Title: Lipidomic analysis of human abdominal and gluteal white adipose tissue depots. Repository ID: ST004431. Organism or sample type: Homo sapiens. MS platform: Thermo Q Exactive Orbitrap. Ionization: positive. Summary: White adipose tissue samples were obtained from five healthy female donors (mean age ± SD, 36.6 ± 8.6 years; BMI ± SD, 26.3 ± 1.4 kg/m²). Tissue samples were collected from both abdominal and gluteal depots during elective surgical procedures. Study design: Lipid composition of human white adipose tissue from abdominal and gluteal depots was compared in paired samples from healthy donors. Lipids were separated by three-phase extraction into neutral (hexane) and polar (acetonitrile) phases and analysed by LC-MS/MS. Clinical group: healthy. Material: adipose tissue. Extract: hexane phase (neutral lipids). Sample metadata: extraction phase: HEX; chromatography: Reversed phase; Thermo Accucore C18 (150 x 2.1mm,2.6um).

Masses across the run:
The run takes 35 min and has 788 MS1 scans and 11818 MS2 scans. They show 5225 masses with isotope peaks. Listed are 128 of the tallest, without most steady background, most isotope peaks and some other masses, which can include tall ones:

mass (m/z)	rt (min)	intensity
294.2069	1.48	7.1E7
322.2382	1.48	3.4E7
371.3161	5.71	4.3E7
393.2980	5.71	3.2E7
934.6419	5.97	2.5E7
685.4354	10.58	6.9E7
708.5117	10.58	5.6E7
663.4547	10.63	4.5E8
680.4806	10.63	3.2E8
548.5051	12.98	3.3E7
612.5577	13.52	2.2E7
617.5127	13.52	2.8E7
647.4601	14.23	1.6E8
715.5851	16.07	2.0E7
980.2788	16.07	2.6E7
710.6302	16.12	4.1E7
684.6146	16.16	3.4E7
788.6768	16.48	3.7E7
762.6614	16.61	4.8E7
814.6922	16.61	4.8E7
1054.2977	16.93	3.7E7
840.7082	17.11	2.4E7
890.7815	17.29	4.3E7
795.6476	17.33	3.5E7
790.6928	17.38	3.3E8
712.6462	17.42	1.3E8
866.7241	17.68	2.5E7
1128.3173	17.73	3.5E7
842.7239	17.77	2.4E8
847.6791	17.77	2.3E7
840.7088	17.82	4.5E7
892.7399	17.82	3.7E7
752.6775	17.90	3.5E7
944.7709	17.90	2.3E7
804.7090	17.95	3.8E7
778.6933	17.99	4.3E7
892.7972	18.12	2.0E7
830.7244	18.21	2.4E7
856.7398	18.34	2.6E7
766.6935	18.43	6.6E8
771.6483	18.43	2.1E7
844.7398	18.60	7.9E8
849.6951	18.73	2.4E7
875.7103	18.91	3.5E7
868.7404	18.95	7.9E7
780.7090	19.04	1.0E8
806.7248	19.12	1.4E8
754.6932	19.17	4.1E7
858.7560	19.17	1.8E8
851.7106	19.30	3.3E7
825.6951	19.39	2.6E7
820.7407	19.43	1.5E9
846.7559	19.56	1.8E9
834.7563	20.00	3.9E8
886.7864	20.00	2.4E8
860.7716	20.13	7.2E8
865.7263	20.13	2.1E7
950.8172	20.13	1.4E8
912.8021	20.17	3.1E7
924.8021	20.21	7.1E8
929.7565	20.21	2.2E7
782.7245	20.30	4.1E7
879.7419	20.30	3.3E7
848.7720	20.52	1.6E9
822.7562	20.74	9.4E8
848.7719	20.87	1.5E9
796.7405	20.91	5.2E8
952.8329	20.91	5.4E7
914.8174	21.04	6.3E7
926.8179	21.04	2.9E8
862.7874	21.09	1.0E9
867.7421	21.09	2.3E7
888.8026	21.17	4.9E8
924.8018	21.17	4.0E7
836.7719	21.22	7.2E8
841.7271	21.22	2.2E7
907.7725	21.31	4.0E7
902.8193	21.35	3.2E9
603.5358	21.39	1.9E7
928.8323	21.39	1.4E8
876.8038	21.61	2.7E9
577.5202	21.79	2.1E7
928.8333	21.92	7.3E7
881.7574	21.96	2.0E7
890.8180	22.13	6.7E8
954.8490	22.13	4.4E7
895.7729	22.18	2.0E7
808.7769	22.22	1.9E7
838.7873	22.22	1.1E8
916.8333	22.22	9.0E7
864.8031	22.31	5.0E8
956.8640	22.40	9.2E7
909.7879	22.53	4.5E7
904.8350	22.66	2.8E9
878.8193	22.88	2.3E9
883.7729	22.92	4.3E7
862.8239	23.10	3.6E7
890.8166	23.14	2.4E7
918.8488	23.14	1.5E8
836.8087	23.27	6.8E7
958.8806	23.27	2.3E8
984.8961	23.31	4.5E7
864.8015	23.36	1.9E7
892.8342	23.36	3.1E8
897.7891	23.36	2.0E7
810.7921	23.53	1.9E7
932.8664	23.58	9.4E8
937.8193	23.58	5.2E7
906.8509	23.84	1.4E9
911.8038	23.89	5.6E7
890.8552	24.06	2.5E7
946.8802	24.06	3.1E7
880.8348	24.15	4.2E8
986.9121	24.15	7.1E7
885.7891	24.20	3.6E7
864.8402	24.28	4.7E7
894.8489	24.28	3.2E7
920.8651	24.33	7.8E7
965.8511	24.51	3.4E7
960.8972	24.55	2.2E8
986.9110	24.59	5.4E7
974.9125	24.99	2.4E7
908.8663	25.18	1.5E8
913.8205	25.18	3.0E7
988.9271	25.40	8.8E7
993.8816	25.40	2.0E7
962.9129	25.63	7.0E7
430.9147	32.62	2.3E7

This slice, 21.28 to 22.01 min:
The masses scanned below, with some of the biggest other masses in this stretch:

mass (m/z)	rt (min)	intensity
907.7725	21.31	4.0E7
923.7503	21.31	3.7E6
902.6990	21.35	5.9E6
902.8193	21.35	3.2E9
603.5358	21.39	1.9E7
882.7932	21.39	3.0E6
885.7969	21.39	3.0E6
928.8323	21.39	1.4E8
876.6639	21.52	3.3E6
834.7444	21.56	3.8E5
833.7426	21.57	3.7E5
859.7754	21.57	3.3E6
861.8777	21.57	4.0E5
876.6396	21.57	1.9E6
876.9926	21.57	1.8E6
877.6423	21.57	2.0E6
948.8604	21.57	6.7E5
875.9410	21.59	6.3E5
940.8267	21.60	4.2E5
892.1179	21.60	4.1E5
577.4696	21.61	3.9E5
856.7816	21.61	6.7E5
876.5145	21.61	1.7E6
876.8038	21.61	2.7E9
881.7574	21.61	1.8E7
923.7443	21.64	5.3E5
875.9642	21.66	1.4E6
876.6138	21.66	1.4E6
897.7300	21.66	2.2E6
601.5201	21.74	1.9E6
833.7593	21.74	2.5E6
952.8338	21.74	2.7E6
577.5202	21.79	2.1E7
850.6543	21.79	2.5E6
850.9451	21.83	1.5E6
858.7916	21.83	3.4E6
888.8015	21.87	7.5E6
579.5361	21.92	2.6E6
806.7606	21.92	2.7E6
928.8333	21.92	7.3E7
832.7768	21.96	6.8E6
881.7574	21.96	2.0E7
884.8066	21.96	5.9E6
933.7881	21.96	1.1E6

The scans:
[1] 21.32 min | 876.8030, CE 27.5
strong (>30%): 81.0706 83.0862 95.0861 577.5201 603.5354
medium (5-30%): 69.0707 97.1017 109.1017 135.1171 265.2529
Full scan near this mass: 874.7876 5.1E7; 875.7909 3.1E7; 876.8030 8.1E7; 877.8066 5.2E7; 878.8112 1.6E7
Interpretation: Level 3: TG 52:2 | C55H102O6 | [M+NH4]+.
Peaks: 69.0707 C5H9+ | 81.0706 C6H9+ | 83.0862 C6H11+ | 95.0861 C7H11+ | 97.1017 C7H13+ | 109.1017 C8H13+ | 265.2529 C18H33O+ | 577.5201 C37H69O4+ | 603.5354 C39H71O4+

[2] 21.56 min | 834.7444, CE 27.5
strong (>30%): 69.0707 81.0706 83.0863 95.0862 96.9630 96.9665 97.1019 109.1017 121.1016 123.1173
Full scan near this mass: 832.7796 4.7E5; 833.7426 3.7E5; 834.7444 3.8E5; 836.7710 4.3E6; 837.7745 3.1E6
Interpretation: By mass alone: 109.1017 C8H13+, 97.1019 C7H13+, 95.0862 C7H11+, 83.0863 C6H11+, 81.0706 C6H9+, 69.0707 C5H9+. No formula scored well. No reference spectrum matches.

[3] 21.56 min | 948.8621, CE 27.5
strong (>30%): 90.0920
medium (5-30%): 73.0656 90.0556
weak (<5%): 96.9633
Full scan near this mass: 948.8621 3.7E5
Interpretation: By mass alone: 90.0920 C4H12NO+, 90.0556 C3H8NO2+, 73.0656 C4H9O+. No formula scored well. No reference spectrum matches.

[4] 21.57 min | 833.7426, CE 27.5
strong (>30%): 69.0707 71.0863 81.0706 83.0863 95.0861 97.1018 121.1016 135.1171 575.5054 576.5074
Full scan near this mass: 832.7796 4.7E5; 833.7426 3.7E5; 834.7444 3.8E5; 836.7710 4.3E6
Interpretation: By mass alone: 97.1018 C7H13+, 95.0861 C7H11+, 83.0863 C6H11+, 81.0706 C6H9+, 71.0863 C5H11+, 69.0707 C5H9+. No formula scored well. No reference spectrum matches.

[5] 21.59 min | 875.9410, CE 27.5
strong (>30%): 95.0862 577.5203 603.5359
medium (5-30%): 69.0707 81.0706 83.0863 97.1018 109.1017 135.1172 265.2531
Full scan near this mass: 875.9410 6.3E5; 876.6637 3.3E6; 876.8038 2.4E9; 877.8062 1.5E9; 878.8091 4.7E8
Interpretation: By mass alone: 109.1017 C8H13+, 97.1018 C7H13+, 95.0862 C7H11+, 83.0863 C6H11+, 81.0706 C6H9+, 69.0707 C5H9+. No formula scored well. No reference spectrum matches. The spectrum may be mixed.

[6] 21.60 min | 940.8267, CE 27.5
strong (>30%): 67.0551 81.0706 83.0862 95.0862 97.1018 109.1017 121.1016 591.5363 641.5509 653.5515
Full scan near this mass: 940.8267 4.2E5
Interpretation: Tentative composition C60H108NO6+.

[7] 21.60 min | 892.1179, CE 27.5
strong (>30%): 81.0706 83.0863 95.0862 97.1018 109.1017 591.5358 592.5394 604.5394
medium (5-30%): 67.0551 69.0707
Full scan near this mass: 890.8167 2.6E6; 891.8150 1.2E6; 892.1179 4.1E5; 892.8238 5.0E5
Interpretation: By mass alone: 109.1017 C8H13+, 97.1018 C7H13+, 95.0862 C7H11+, 83.0863 C6H11+, 81.0706 C6H9+, 69.0707 C5H9+, 67.0551 C5H7+. No formula scored well. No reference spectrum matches. The spectrum may be mixed.

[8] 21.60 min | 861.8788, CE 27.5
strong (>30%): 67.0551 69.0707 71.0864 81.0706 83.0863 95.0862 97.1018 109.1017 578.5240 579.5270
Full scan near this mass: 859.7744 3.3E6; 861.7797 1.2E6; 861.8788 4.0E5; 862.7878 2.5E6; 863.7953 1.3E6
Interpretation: By mass alone: 109.1017 C8H13+, 97.1018 C7H13+, 95.0862 C7H11+, 83.0863 C6H11+, 81.0706 C6H9+, 71.0864 C5H11+, 69.0707 C5H9+, 67.0551 C5H7+. No formula scored well. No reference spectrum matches. The spectrum may be mixed.

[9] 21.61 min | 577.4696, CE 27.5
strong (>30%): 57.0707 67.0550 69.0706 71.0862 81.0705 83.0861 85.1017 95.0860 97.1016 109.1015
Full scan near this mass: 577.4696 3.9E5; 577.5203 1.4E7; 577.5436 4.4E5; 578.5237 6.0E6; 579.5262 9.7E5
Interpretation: [M+H]+ of C32H64O8; probably CC(O)CCCCCCCCCCCCCCCCCCCCCC(O)CCOC1OC(CO)C(O)C(O)C1O or a near isomer. Estimated probability 0.78. The spectrum may be mixed.
Candidates for C32H64O8 [M+H]+, with the chance of each: CC(O)CCCCCCCCCCCCCCCCCCCCCC(O)CCOC1OC(CO)C(O)C(O)C1O, p=0.34 | none of these, p=0.66
Peaks: 57.0707 C4H9+ | 67.0550 C5H7+ | 69.0706 C5H9+ | 71.0862 C5H11+ | 81.0705 C6H9+ | 83.0861 C6H11+ | 85.1017 C6H13+ | 95.0860 C7H11+ | 97.1016 C7H13+ | 109.1015 C8H13+

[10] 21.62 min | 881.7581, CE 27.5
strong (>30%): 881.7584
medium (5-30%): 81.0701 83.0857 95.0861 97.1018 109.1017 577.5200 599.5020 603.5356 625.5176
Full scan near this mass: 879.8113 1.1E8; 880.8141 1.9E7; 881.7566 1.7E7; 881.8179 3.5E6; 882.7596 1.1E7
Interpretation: This mass peaks at the same time as that of scan 1, and together they fit one molecule, C55H102O6, as [M+NH4]+ there and [M+Na]+ here. So this ion is probably C55H102NaO6+.
Peaks: 81.0701 C6H9+ | 83.0857 C6H11+ | 95.0861 C7H11+ | 97.1018 C7H13+ | 109.1017 C8H13+ | 599.5020 C37H68NaO4+ | 625.5176 C39H70NaO4+ | 881.7584 precursor

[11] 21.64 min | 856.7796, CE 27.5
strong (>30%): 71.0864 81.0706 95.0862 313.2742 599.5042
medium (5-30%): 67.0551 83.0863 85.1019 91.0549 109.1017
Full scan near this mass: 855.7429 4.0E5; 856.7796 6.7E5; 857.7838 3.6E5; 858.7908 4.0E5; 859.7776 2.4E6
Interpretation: Tentative composition C55H102NO5+.
Peaks: 67.0551 C5H7+ | 71.0864 C5H11+ | 81.0706 C6H9+ | 83.0863 C6H11+ | 85.1019 C6H13+ | 91.0549 C7H7+ | 95.0862 C7H11+ | 109.1017 C8H13+ | 313.2742 C19H37O3+ | 599.5042 C39H67O4+

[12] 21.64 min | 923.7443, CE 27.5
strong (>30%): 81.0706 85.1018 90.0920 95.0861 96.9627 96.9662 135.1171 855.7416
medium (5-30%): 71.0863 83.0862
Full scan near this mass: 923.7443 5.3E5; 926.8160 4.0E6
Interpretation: Tentative composition C57H104KO6+. Another ion of the same compound would help confirm this.

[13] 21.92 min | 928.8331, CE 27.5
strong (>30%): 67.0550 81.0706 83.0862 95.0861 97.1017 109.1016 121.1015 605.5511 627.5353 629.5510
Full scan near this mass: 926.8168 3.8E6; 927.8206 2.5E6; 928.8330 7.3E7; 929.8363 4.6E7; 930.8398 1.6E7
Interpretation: [M+NH4]+ of TG 56:4, C59H106O6 (rule-based lipid annotation).
Peaks: 67.0550 C5H7+ | 81.0706 C6H9+ | 83.0862 C6H11+ | 95.0861 C7H11+ | 97.1017 C7H13+ | 109.1016 C8H13+ | 605.5511 C39H73O4+ | 629.5510 C41H73O4+

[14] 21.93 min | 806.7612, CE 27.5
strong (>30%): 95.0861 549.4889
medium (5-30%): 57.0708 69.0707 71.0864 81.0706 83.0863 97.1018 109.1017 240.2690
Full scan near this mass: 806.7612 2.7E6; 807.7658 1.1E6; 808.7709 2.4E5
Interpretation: The ion is C51H100NO5+. Estimated probability 0.99. Class: Glycerolipids.
Peaks: 57.0708 C4H9+ | 69.0707 C5H9+ | 71.0864 C5H11+ | 81.0706 C6H9+ | 83.0863 C6H11+ | 95.0861 C7H11+ | 97.1018 C7H13+ | 109.1017 C8H13+ | 240.2690 C16H34N+ | 549.4889 C35H65O4+

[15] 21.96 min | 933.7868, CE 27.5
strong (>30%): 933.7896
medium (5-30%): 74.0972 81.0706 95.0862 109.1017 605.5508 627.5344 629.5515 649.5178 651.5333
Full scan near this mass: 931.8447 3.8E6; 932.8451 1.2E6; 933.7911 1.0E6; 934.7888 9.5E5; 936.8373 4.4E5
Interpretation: Elutes with scan 13, and together they fit one molecule, C59H106O6, as [M+NH4]+ there and [M+Na]+ here. So this ion is probably C59H106NaO6+.
Peaks: 81.0706 C6H9+ | 95.0862 C7H11+ | 109.1017 C8H13+ | 605.5508 C37H74NaO4+ | 627.5344 C39H72NaO4+ | 649.5178 C41H70NaO4+ | 651.5333 C41H72NaO4+ | 933.7896 precursor

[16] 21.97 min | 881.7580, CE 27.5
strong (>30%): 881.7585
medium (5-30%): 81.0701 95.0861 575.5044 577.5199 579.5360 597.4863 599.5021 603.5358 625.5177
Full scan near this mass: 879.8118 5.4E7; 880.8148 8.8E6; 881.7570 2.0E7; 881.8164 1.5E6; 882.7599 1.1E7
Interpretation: C55H102NaO6+; most likely C55H102O6 as [M+Na]+. No structure assigned. Estimated probability 0.95. Class: Glycerolipids.
Peaks: 81.0701 C6H9+ | 95.0861 C7H11+ | 597.4863 C37H66NaO4+ | 599.5021 C37H68NaO4+ | 625.5177 C39H70NaO4+ | 881.7585 precursor

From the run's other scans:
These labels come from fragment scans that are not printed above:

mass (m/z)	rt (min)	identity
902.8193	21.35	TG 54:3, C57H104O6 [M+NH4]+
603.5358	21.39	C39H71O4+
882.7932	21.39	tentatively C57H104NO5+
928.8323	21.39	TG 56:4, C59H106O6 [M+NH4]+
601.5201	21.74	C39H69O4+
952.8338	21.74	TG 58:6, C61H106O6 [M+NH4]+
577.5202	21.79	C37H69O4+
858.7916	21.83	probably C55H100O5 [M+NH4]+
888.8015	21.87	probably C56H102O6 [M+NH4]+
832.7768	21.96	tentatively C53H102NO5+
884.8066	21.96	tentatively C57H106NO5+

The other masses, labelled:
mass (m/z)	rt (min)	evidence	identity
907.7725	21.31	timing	probably [M+Na]+ of the molecule that gives 902.8193 (TG 54:3)
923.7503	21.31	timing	probably [M+K]+ of the molecule that gives 902.8193 (TG 54:3)
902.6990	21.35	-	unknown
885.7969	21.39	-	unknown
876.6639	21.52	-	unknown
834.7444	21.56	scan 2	unknown
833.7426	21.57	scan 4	unknown
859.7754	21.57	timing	probably [M+H]+ of the molecule that gives 876.8038 (TG 52:2)
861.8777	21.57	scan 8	unknown
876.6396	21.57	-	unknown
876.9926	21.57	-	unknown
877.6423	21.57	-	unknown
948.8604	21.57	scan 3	unknown
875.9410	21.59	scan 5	unknown
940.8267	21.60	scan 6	perhaps an isotope peak of C60H108NO6+
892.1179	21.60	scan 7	unknown
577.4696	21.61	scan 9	likely CC(O)CCCCCCCCCCCCCCCCCCCCCC(O)CCOC1OC(CO)C(O)C(O)C1O or an isomer, C32H64O8 [M+H]+ (the spectrum may be mixed)
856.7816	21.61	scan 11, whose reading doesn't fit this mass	unknown
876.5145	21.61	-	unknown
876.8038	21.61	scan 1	TG 52:2, C55H102O6 [M+NH4]+
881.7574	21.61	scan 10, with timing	probably [M+Na]+ of the molecule that gives 876.8038 (TG 52:2)
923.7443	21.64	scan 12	tentatively C57H104KO6+
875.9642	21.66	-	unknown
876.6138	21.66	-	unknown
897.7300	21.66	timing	probably [M+K]+ of the molecule that gives 876.8038 (TG 52:2)
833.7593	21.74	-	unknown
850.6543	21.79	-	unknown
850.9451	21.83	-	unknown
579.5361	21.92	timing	probably an in-source fragment of the molecule that gives 881.7574 (C55H102O6)
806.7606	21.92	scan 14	C51H100NO5+
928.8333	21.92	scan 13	TG 56:4, C59H106O6 [M+NH4]+
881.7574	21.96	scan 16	probably C55H102O6 [M+Na]+
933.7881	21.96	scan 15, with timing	probably [M+Na]+ of the molecule that gives 928.8333 (TG 56:4)

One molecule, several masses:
- At 21.35 min, 3 masses probably come from one molecule, TG 54:3 (C57H104O6): 902.8193 [M+NH4]+, 907.7725 [M+Na]+ and 923.7503 [M+K]+.
- At 21.61 min, 4 masses probably come from one molecule, TG 52:2 (C55H102O6): 876.8038 [M+NH4]+, 859.7754 [M+H]+, 881.7574 [M+Na]+ and 897.7300 [M+K]+.
- At 21.92 min, 2 masses probably come from one molecule, TG 56:4 (C59H106O6): 928.8333 [M+NH4]+ and 933.7881 [M+Na]+.
- At 21.96 min, 2 masses probably come from one molecule, C55H102O6: 881.7574 [M+Na]+ and 579.5361 fragment.